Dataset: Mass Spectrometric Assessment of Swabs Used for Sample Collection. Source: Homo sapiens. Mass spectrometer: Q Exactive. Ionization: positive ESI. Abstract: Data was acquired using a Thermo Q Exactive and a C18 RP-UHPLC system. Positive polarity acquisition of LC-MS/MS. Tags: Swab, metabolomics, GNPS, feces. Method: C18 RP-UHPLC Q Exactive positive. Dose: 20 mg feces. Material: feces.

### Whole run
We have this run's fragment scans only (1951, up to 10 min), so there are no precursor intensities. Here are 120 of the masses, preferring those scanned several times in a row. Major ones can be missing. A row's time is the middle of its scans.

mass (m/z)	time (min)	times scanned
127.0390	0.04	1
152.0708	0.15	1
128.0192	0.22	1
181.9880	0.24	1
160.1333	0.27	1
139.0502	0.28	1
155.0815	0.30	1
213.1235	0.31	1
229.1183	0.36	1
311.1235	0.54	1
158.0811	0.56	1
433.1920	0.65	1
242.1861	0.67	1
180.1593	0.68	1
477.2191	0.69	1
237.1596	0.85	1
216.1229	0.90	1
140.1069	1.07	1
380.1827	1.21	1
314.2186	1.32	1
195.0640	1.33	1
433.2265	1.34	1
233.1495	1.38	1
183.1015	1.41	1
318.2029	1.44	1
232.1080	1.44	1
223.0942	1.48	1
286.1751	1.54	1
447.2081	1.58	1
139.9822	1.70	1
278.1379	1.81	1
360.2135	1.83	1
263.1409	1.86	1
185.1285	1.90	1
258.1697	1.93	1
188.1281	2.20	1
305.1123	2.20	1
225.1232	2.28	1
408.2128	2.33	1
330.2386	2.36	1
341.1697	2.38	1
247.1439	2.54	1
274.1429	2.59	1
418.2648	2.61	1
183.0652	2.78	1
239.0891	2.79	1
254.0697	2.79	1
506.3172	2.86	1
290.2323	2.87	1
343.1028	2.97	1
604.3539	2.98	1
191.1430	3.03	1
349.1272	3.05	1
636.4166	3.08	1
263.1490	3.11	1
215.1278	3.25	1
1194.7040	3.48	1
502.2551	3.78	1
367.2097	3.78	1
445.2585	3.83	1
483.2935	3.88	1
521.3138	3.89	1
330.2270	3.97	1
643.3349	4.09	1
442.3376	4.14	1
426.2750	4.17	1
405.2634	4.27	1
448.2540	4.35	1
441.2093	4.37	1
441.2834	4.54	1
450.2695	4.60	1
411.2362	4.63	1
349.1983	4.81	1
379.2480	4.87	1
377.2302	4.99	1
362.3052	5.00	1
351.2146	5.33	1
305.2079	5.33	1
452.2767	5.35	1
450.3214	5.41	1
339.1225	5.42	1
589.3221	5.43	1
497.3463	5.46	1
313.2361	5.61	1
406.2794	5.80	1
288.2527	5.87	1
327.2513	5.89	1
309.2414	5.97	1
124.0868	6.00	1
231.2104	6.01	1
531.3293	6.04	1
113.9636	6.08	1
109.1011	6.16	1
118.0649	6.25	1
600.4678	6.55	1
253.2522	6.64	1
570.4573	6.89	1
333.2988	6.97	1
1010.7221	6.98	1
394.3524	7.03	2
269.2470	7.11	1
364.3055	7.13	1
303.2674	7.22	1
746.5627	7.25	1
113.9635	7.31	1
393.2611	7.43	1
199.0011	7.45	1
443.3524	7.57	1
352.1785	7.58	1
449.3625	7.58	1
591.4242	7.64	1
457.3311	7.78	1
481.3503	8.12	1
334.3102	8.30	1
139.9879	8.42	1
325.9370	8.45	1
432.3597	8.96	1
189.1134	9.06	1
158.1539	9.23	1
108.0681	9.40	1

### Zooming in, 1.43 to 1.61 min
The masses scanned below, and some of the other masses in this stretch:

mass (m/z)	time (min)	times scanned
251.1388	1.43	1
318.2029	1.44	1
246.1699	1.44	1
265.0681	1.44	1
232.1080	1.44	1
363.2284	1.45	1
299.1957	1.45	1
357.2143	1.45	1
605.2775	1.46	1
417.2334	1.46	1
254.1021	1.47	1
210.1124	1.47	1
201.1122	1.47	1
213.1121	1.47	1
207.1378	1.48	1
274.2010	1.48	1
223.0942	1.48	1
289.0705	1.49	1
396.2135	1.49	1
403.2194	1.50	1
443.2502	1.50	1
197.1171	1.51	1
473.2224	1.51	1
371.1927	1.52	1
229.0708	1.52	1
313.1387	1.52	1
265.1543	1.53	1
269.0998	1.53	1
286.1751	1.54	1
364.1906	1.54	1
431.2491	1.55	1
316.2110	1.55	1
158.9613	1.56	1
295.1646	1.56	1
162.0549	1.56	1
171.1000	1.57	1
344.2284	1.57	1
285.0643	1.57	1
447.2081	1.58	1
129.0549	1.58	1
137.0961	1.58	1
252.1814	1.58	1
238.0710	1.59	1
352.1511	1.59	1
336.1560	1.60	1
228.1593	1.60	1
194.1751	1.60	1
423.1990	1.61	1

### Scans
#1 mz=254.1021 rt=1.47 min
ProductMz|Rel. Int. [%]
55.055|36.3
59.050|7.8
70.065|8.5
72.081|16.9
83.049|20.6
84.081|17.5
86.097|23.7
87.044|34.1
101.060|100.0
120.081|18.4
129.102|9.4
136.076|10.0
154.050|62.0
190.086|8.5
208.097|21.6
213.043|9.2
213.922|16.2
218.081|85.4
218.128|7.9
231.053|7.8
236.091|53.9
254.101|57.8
The ion is C12H16NO5+. Estimated probability 1.00.
Fragment ions: 55.055 = C4H7+ (loss of C8H9NO5); 59.050 = C3H7O+ (loss of C9H9NO4); 70.065 = C4H8N+ (loss of C8H8O5); 72.081 = C4H10N+ (loss of C8H6O5); 83.049 = C5H7O+ (loss of C7H9NO4); 84.081 = C5H10N+ (loss of C7H6O5); 86.097 = C5H12N+ (loss of C7H4O5); 87.044 = C4H7O2+ (loss of C8H9NO3); 101.060 = C5H9O2+ (loss of C7H7NO3); 120.081 = C8H10N+ (loss of C4H6O5); 136.076 = C8H10NO+ (loss of C4H6O4); 154.050 = C7H8NO3+ (loss of C5H8O2); 190.086 = C11H12NO2+ (loss of CH2O2 + H2O); 208.097 = C11H14NO3+ (loss of CH2O2); 218.081 = C12H12NO3+ (loss of 2 H2O); 236.091 = C12H14NO4+ (loss of H2O); 254.101 = C12H16NO5+ (precursor)

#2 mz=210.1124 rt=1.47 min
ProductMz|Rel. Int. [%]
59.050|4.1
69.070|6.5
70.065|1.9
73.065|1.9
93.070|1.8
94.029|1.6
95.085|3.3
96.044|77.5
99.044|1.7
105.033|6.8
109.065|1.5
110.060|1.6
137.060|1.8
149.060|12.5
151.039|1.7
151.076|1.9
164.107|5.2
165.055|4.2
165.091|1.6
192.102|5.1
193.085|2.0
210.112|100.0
The ion is C11H16NO3+. Estimated probability 0.96.
Fragment ions: 59.050 = C3H7O+ (loss of C8H9NO2); 69.070 = C5H9+ (loss of C6H7NO3); 95.085 = C7H11+ (loss of C4H5NO3); 96.044 = C5H6NO+ (loss of C6H10O2); 105.033 = C7H5O+ (loss of C4H11NO2); 149.060 = C9H9O2+ (loss of C2H7NO); 164.107 = C10H14NO+ (loss of CH2O2); 165.055 = C9H9O3+ (loss of C2H7N); 192.102 = C11H14NO2+ (loss of H2O); 210.112 = C11H16NO3+ (precursor)
Candidates for C11H15NO3 [M+H]+, with the chance of each: N,N-bis(2-hydroxyethyl)benzamide, O=C(c1ccccc1)N(CCO)CCO, p=21%; something else, p=79%

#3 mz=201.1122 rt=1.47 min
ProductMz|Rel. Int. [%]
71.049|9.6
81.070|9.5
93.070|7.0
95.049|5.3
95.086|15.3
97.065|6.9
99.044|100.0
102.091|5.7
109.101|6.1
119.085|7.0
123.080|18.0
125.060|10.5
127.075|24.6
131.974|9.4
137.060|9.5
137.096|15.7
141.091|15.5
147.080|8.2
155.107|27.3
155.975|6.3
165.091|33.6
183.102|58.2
The ion is C10H17O4+. Estimated probability 1.00.
Fragment ions: 71.049 = C4H7O+ (loss of C6H10O3); 81.070 = C6H9+ (loss of C4H8O4); 93.070 = C7H9+ (loss of C3H8O4); 95.049 = C6H7O+ (loss of C4H10O3); 95.086 = C7H11+ (loss of C3H6O4); 97.065 = C6H9O+ (loss of C4H8O3); 99.044 = C5H7O2+ (loss of C5H10O2); 109.101 = C8H13+ (loss of C2H4O4); 119.085 = C9H11+; 123.080 = C8H11O+ (loss of C2H6O3); 125.060 = C7H9O2+ (loss of C3H8O2); 127.075 = C7H11O2+ (loss of C3H6O2); 137.060 = C8H9O2+; 137.096 = C9H13O+ (loss of CH2O2 + H2O); 141.091 = C8H13O2+ (loss of C2H4O2); 147.080 = C10H11O+ (loss of 3 H2O); 155.107 = C9H15O2+ (loss of CH2O2); 165.091 = C10H13O2+ (loss of 2 H2O); 183.102 = C10H15O3+ (loss of H2O)

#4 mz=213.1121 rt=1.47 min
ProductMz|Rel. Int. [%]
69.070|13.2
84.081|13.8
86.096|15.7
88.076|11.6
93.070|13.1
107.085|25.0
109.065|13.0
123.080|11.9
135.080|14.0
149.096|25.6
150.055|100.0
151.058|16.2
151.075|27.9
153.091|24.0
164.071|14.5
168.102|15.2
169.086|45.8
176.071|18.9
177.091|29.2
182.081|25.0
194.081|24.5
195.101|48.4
Precursor loses H2O to 195.101, 2 H2O to 177.091, C2H4O2 to 153.091, CH2O2 + H2O to 149.096. Small ions: 149.096 C10H13O+, 109.065 C7H9O+, 107.085 C8H11+, 93.070 C7H9+, 88.076 C4H10NO+, 84.081 C5H10N+, 69.070 C5H9+.

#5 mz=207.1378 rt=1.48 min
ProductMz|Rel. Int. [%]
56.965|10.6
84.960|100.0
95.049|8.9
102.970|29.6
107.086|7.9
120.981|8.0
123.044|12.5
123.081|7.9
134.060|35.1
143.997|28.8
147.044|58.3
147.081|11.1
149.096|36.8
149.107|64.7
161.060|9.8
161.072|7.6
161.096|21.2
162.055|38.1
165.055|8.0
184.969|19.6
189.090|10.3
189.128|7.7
Best ion formula, uncertain: C13H19O2+. Some main peaks are unassigned, so the spectrum may be mixed.

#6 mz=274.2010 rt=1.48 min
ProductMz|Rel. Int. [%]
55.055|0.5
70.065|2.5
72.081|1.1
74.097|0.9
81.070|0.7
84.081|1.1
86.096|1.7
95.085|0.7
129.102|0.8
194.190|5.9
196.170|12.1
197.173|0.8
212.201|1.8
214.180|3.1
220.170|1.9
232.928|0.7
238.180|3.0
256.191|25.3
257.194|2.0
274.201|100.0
C14H28NO4+; most likely C14H27NO4 as [M+H]+. No structure assigned. Estimated probability 0.95.
Fragment ions: 70.065 = C4H8N+; 72.081 = C4H10N+; 84.081 = C5H10N+ (loss of C9H18O4); 86.096 = C5H12N+ (loss of C9H16O4); 194.190 = C13H24N+ (loss of CH4O4); 196.170 = C12H22NO+ (loss of C2H6O3); 212.201 = C13H26NO+ (loss of CH2O3); 214.180 = C12H24NO2+ (loss of C2H4O2); 220.170 = C14H22NO+ (loss of 3 H2O); 238.180 = C14H24NO2+ (loss of 2 H2O); 256.191 = C14H26NO3+ (loss of H2O); 274.201 = C14H28NO4+ (precursor)
Candidates for C14H27NO4 [M+H]+, with the chance of each: CC1NC(CCCCCC(O)CC(=O)O)CCC1O (in silico), p=15%; CCCC(O)CC1CCCC(CC(O)CC(=O)O)N1 (in silico), p=4%; something else, p=81%

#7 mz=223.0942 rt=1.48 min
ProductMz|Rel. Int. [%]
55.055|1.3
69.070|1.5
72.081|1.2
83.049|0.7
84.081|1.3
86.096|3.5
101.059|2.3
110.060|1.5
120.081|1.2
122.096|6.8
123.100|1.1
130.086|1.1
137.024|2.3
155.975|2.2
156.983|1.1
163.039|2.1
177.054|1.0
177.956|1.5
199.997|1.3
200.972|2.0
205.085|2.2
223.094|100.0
Precursor loses H2O to 205.085. Small ions: 130.086 C6H12NO2+, 120.081 C8H10N+, 86.096 C5H12N+, 84.081 C5H10N+, 83.049 C5H7O+, 72.081 C4H10N+, 69.070 C5H9+, 55.055 C4H7+. Possible markers: 120.081 (phenylalanine immonium), 86.096 (leucine or isoleucine immonium), 84.081 (lysine or pipecolate immonium).

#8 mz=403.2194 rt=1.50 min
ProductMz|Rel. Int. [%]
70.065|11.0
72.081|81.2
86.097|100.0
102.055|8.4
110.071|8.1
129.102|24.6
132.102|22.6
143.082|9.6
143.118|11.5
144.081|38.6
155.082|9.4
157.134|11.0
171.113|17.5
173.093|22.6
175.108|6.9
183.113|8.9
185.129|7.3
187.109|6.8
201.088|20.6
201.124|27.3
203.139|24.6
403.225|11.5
Best ion formula, uncertain: C17H31N4O7+. Estimated probability 0.66.
Fragment ions: 70.065 = C4H8N+; 72.081 = C4H10N+; 86.097 = C5H12N+; 102.055 = C4H8NO2+; 110.071 = C5H8N3+; 129.102 = C6H13N2O+; 132.102 = C6H14NO2+; 143.082 = C6H11N2O2+; 143.118 = C7H15N2O+; 144.081 = C10H10N+; 155.082 = C7H11N2O2+; 157.134 = C8H17N2O+; 171.113 = C8H15N2O2+; 173.093 = C7H13N2O3+; 175.108 = C7H15N2O3+; 183.113 = C9H15N2O2+; 185.129 = C9H17N2O2+; 187.109 = C8H15N2O3+; 201.088 = C8H13N2O4+; 201.124 = C9H17N2O3+; 203.139 = C9H19N2O3+

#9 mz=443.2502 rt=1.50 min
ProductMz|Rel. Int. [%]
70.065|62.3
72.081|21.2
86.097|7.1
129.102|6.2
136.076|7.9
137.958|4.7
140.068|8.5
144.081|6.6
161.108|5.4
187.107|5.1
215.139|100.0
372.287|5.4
C20H35N4O7+; most likely C20H34N4O7 as [M+H]+. No structure assigned. Estimated probability 0.97. Likely class: Polypeptides.
Fragment ions: 70.065 = C4H8N+; 72.081 = C4H10N+; 86.097 = C5H12N+; 129.102 = C6H13N2O+; 136.076 = C8H10NO+; 144.081 = C10H10N+; 161.108 = C10H13N2+; 187.107 = C8H15N2O3+; 215.139 = C10H19N2O3+

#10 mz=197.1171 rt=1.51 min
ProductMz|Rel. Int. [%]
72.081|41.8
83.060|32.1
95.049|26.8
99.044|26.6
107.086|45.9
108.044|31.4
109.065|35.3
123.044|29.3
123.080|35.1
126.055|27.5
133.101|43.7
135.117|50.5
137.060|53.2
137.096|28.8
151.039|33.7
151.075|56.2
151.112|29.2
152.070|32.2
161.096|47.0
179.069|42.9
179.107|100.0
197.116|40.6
Precursor loses H2O to 179.107, 2 H2O to 161.096, C2H6O to 151.075, CH2O2 + H2O to 133.101. Small ions: 135.117 C10H15+, 133.101 C10H13+, 126.055 C6H8NO2+, 107.086 C8H11+, 72.081 C4H10N+.

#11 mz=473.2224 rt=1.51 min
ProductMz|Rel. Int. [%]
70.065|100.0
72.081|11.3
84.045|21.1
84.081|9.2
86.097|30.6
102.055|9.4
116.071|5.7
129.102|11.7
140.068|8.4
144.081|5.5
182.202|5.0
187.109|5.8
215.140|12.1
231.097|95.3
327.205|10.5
C20H33N4O9+; most likely C20H32N4O9 as [M+H]+. No structure assigned. Estimated probability 0.98.
Fragment ions: 70.065 = C4H8N+; 72.081 = C4H10N+; 84.045 = C4H6NO+; 84.081 = C5H10N+; 86.097 = C5H12N+; 102.055 = C4H8NO2+; 116.071 = C5H10NO2+; 129.102 = C6H13N2O+; 144.081 = C10H10N+; 187.109 = C8H15N2O3+; 215.140 = C10H19N2O3+; 231.097 = C9H15N2O5+; 327.205 = C17H29NO5+•
Candidates for C20H32N4O9 [M+H]+, with the chance of each: CCC(C)C(NC(=O)C(N)CCC(=O)O)C(=O)N1CCCC1C(=O)NC(CC(=O)O)C(=O)O (in silico), p=6%; CC(C)CC(NC(=O)C(N)CCC(=O)O)C(=O)N1CCCC1C(=O)NC(CC(=O)O)C(=O)O (in silico), p=4%; CCC(C)C(N)C(=O)NC(CCC(=O)O)C(=O)N1CCCC1C(=O)NC(CC(=O)O)C(=O)O (in silico), p=4%; something else, p=86%

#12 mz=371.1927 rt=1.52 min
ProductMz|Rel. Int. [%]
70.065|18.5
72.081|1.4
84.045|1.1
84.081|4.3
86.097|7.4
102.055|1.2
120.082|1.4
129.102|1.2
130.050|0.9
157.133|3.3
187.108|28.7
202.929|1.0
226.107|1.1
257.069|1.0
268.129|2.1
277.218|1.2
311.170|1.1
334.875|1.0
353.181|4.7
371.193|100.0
Small ions: 120.082 C8H10N+, 86.097 C5H12N+, 84.081 C5H10N+, 70.065 C4H8N+. Possible markers: 86.097 (leucine or isoleucine immonium), 84.081 (lysine or pipecolate immonium), 70.065 (proline immonium). Ranked ion formulas (unconfirmed): C16H27N4O6+ 0.50.

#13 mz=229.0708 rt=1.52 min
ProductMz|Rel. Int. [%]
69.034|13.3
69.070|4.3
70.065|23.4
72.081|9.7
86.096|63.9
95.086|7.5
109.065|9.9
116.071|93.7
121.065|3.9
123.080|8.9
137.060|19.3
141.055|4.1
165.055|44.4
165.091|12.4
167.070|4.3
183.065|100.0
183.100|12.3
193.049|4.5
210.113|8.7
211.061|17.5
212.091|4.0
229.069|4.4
Precursor loses H2O to 211.061, CH2O2 to 183.065, CH2O2 + H2O to 165.055. Small ions: 95.086 C7H11+, 70.065 C4H8N+, 69.034 C4H5O+. Possible markers: 70.065 (proline immonium).

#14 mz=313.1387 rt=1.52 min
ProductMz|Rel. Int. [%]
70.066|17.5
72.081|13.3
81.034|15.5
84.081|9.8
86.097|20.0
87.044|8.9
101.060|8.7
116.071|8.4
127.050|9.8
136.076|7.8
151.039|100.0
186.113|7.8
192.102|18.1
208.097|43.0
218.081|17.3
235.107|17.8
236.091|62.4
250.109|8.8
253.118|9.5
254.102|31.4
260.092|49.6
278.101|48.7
The ion is C14H21N2O6+. Estimated probability 0.93.
Fragment ions: 70.066 = C4H8N+; 72.081 = C4H10N+; 81.034 = C5H5O+; 84.081 = C5H10N+; 86.097 = C5H12N+; 87.044 = C4H7O2+; 101.060 = C5H9O2+; 116.071 = C5H10NO2+ (loss of C9H11NO4); 127.050 = C5H7N2O2+ (loss of C9H14O4); 136.076 = C8H10NO+ (loss of C6H11NO5); 151.039 = C8H7O3+ (loss of C6H14N2O3); 186.113 = C9H16NO3+ (loss of C5H5NO3); 192.102 = C11H14NO2+ (loss of C3H7NO4); 208.097 = C11H14NO3+ (loss of C3H7NO3); 218.081 = C12H12NO3+; 235.107 = C12H15N2O3+ (loss of C2H6O3); 236.091 = C12H14NO4+ (loss of C2H7NO2); 250.109 = C13H16NO4+ (loss of CH5NO2); 253.118 = C12H17N2O4+ (loss of C2H4O2); 254.102 = C12H16NO5+ (loss of C2H5NO); 260.092 = C14H14NO4+ (loss of 2 H2O + NH3); 278.101 = C14H16NO5+ (loss of H2O + NH3)

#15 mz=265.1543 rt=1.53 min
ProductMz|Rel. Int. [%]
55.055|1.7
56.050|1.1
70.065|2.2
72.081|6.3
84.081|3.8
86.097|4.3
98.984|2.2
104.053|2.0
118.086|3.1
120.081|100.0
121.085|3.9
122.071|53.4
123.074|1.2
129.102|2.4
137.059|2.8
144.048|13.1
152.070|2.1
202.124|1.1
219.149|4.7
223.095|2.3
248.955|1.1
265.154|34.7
Likely Phenylalanylvaline, CC(C)C(NC(=O)C(N)Cc1ccccc1)C(=O)O or a close isomer (C14H20N2O3, [M+H]+). Estimated probability 0.88. Likely class: Carboxylic acids and derivatives.
Fragment ions: 72.081 = C4H10N+ (loss of C10H11NO3); 86.097 = C5H12N+ (loss of C9H9NO3); 120.081 = C8H10N+ (loss of C6H11NO3); 219.149 = C13H19N2O+ (loss of CH2O2); 265.154 = C14H21N2O3+ (precursor)

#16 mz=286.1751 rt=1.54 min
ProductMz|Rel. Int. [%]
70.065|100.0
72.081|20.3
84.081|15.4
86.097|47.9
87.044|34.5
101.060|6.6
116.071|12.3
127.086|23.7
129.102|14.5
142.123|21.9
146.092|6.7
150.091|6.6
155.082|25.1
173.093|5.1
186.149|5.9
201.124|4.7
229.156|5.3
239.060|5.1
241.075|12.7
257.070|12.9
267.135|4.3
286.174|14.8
Best ion formula, uncertain: C13H24N3O4+. Estimated probability 0.79.
Fragment ions: 70.065 = C4H8N+; 72.081 = C4H10N+; 84.081 = C5H10N+; 86.097 = C5H12N+; 87.044 = C4H7O2+ (loss of C9H17N3O2); 101.060 = C5H9O2+ (loss of C8H15N3O2); 116.071 = C5H10NO2+ (loss of C8H14N2O2); 127.086 = C6H11N2O+ (loss of C7H13NO3); 129.102 = C6H13N2O+ (loss of C7H11NO3); 142.123 = C8H16NO+ (loss of C5H8N2O3); 146.092 = C5H12N3O2+ (loss of C8H12O2); 150.091 = C9H12NO+ (loss of C4H12N2O3); 155.082 = C7H11N2O2+ (loss of C6H13NO2); 173.093 = C7H13N2O3+ (loss of C6H11NO); 186.149 = C10H20NO2+ (loss of C3H4N2O2); 201.124 = C9H17N2O3+ (loss of C4H7NO); 229.156 = C11H21N2O3+ (loss of C2H3NO); 286.174 = C13H24N3O4+ (precursor)

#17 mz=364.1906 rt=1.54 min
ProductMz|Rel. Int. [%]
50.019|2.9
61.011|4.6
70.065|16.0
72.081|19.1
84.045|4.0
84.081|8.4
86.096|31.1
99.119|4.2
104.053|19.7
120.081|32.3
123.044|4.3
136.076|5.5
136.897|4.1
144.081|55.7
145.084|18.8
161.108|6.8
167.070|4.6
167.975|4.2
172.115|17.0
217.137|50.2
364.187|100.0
Small ions: 161.108 C10H13N2+, 144.081 C10H10N+, 136.076 C8H10NO+, 120.081 C8H10N+, 86.096 C5H12N+, 84.081 C5H10N+, 84.045 C4H6NO+, 72.081 C4H10N+, 70.065 C4H8N+. Possible markers: 120.081 (phenylalanine immonium), 86.096 (leucine or isoleucine immonium), 84.081 (lysine or pipecolate immonium).

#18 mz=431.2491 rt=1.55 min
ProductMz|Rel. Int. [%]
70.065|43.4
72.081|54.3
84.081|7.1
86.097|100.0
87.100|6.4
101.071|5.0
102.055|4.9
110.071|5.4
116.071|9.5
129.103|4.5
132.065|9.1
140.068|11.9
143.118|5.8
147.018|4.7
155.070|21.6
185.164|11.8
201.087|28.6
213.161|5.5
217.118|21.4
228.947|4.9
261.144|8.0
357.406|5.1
C19H35N4O7+; most likely C19H34N4O7 as [M+H]+. No structure assigned. Estimated probability 0.80.
Fragment ions: 70.065 = C4H8N+; 72.081 = C4H10N+; 84.081 = C5H10N+; 86.097 = C5H12N+; 101.071 = C4H9N2O+; 102.055 = C4H8NO2+; 110.071 = C5H8N3+; 116.071 = C5H10NO2+; 129.103 = C6H13N2O+; 132.065 = C5H10NO3+; 143.118 = C7H15N2O+; 155.070 = C8H11O3+; 185.164 = C10H21N2O+; 201.087 = C8H13N2O4+; 213.161 = C11H21N2O2+; 217.118 = C9H17N2O4+; 261.144 = C11H21N2O5+ (loss of C8H14N2O2)

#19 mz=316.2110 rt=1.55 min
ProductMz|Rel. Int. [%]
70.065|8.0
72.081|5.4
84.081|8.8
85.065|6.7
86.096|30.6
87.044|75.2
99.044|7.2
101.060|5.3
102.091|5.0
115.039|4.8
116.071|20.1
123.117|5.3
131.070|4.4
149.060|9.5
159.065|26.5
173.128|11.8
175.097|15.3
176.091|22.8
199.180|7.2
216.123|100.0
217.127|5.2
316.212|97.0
C16H30NO5+; most likely C16H29NO5 as [M+H]+. No structure assigned. A better scan would help confirm this. Estimated probability 0.83.
Fragment ions: 70.065 = C4H8N+; 72.081 = C4H10N+; 84.081 = C5H10N+; 85.065 = C5H9O+; 86.096 = C5H12N+; 87.044 = C4H7O2+; 99.044 = C5H7O2+; 101.060 = C5H9O2+; 102.091 = C5H12NO+; 115.039 = C5H7O3+; 116.071 = C5H10NO2+; 123.117 = C9H15+ (loss of C7H15NO5); 131.070 = C6H11O3+ (loss of C10H19NO2); 149.060 = C9H9O2+; 159.065 = C7H11O4+ (loss of C9H19NO); 175.097 = C8H15O4+ (loss of C8H15NO); 176.091 = C7H14NO4+ (loss of C9H16O); 216.123 = C10H18NO4+ (loss of C6H12O); 316.212 = C16H30NO5+ (precursor)
Candidates for C16H29NO5 [M+H]+, with the chance of each: COC(=O)CCC(=O)OCCN1C(C)(C)CC(O)CC1(C)C, p=40%; C=C(CC(=O)OC)OOCCN1C(C)(C)CC(O)CC1(C)C, p=5%; COC(=O)CCC(=O)OCCN1C(C)(C)CCC(O)C1(C)C, p=3%; something else, p=52%

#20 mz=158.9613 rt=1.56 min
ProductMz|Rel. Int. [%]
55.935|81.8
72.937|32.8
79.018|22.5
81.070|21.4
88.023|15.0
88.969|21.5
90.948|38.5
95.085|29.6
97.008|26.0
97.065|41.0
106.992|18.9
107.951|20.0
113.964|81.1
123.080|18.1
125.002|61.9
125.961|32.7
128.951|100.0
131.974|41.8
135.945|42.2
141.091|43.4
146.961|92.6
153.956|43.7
Likely salt cluster ion. Estimated probability 0.80.

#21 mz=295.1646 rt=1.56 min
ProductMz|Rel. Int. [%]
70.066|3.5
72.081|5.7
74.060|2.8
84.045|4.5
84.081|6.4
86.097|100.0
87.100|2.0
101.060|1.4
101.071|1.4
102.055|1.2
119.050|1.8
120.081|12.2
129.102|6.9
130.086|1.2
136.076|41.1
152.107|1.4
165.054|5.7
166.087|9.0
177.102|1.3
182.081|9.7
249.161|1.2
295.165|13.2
[M+H]+ of C15H22N2O4: H-Leu-Tyr-OH, CC(C)CC(N)C(=O)NC(Cc1ccc(O)cc1)C(=O)O, or an isomer much like it. Estimated probability 0.97. Likely class: Carboxylic acids and derivatives.
Fragment ions: 72.081 = C4H10N+; 84.045 = C4H6NO+; 84.081 = C5H10N+; 86.097 = C5H12N+; 120.081 = C8H10N+ (loss of C7H13NO4); 129.102 = C6H13N2O+ (loss of C9H10O3); 136.076 = C8H10NO+ (loss of C7H13NO3); 165.054 = C9H9O3+ (loss of C6H14N2O); 166.087 = C9H12NO2+ (loss of C6H11NO2); 182.081 = C9H12NO3+ (loss of C6H11NO); 295.165 = C15H23N2O4+ (precursor)
Candidates for C15H22N2O4 [M+H]+, with the chance of each: H-Leu-Tyr-OH, CC(C)CC(N)C(=O)NC(Cc1ccc(O)cc1)C(=O)O, p=46%; Ile-Tyr, CCC(C)C(N)C(=O)NC(Cc1ccc(O)cc1)C(=O)O, p=7%; something else, p=47%

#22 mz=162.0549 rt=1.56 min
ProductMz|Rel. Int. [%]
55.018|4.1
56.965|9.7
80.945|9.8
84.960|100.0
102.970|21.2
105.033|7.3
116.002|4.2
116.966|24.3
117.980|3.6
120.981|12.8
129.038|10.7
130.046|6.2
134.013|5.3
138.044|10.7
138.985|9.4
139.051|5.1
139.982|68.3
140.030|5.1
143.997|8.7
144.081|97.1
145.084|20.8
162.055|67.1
Best ion formula, uncertain: C9H8NO2+. The call may need more than this one scan. Some main peaks are unassigned, so the spectrum may be mixed.

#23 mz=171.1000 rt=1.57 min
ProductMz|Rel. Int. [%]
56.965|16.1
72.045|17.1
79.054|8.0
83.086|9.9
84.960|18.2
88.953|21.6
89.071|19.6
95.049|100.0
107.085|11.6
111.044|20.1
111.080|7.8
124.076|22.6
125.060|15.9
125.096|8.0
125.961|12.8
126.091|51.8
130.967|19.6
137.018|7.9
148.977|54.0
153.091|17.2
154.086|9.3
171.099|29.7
Precursor loses CH2O2 + H2O to 107.085. Small ions: 125.096 C8H13O+, 107.085 C8H11+, 83.086 C6H11+, 79.054 C6H7+.

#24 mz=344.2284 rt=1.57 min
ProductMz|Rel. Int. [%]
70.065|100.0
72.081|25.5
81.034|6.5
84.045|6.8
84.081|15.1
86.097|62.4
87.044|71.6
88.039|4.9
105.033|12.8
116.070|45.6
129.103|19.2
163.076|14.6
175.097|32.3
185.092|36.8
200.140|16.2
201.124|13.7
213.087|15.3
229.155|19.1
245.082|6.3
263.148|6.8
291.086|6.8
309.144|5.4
Small ions: 129.103 C6H13N2O+, 116.070 C5H10NO2+, 87.044 C4H7O2+, 86.097 C5H12N+, 84.081 C5H10N+, 84.045 C4H6NO+, 81.034 C5H5O+, 72.081 C4H10N+, 70.065 C4H8N+. Possible markers: 86.097 (leucine or isoleucine immonium), 84.081 (lysine or pipecolate immonium), 70.065 (proline immonium). Ranked ion formulas (unconfirmed): C15H30N5O4+ 0.13.

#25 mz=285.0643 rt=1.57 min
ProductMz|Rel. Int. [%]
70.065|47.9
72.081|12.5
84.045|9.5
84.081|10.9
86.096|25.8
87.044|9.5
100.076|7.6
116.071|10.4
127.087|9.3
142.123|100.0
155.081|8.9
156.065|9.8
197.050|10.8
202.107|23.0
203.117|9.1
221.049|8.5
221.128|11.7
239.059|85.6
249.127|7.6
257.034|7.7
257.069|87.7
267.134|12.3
Precursor loses CO to 257.069, CH2O2 to 239.059. Small ions: 127.087 C6H11N2O+, 116.071 C5H10NO2+, 87.044 C4H7O2+, 84.081 C5H10N+, 84.045 C4H6NO+, 72.081 C4H10N+, 70.065 C4H8N+. Possible markers: 70.065 (proline immonium).

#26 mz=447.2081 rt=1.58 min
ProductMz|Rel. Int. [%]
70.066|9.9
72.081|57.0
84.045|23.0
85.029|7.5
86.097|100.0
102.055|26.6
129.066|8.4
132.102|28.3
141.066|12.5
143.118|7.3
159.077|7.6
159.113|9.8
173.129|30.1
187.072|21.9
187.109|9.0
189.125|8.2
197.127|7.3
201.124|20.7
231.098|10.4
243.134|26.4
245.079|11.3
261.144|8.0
C18H31N4O9+; most likely C18H30N4O9 as [M+H]+. No structure assigned. Estimated probability 0.91. Likely class: Polypeptides.
Fragment ions: 70.066 = C4H8N+; 72.081 = C4H10N+; 84.045 = C4H6NO+; 85.029 = C4H5O2+; 86.097 = C5H12N+; 102.055 = C4H8NO2+; 129.066 = C5H9N2O2+; 132.102 = C6H14NO2+; 141.066 = C6H9N2O2+; 143.118 = C7H15N2O+; 159.077 = C6H11N2O3+; 159.113 = C7H15N2O2+; 173.129 = C8H17N2O2+; 187.072 = C7H11N2O4+; 187.109 = C8H15N2O3+; 201.124 = C9H17N2O3+; 231.098 = C9H15N2O5+; 243.134 = C11H19N2O4+; 245.079 = C12H11N3O3+•; 261.144 = C11H21N2O5+ (loss of C7H10N2O4)

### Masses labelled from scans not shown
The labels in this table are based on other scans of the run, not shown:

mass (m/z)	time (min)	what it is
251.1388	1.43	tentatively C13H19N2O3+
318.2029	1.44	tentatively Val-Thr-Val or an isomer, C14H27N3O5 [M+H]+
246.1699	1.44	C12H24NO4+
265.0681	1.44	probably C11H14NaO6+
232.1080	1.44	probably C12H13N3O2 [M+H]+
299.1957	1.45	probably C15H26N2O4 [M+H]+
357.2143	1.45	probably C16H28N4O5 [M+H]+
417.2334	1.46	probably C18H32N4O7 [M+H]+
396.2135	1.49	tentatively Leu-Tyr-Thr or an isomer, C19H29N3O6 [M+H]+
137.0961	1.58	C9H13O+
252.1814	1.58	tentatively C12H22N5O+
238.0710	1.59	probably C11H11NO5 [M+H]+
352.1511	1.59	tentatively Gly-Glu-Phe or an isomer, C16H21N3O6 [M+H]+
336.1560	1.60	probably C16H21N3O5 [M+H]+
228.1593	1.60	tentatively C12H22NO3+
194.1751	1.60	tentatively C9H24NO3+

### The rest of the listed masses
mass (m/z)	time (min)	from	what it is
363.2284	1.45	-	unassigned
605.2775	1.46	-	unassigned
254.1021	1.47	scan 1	C12H16NO5+
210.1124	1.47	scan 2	C11H16NO3+
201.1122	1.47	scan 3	C10H17O4+
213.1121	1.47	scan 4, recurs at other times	unassigned (perhaps background, or a peak's tail)
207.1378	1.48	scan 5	tentatively C13H19O2+ (the spectrum may be mixed)
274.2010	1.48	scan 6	probably C14H27NO4 [M+H]+
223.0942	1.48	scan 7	unassigned
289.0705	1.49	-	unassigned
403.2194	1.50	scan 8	tentatively C17H31N4O7+
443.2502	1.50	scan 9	probably C20H34N4O7 [M+H]+
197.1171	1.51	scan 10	unassigned
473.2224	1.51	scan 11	probably C20H32N4O9 [M+H]+
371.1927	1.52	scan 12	unassigned
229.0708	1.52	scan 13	unassigned
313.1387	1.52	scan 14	C14H21N2O6+
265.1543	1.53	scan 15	likely Phenylalanylvaline or an isomer, C14H20N2O3 [M+H]+
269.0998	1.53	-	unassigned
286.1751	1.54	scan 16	tentatively C13H24N3O4+
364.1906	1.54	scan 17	unassigned
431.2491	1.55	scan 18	probably C19H34N4O7 [M+H]+
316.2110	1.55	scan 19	probably C16H29NO5 [M+H]+
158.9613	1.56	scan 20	probably a salt cluster ion
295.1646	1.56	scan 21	H-Leu-Tyr-OH or an isomer, C15H22N2O4 [M+H]+
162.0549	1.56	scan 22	tentatively C9H8NO2+ (the spectrum may be mixed)
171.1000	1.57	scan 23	unassigned
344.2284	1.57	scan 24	unassigned
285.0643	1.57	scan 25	unassigned
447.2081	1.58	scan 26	probably C18H30N4O9 [M+H]+
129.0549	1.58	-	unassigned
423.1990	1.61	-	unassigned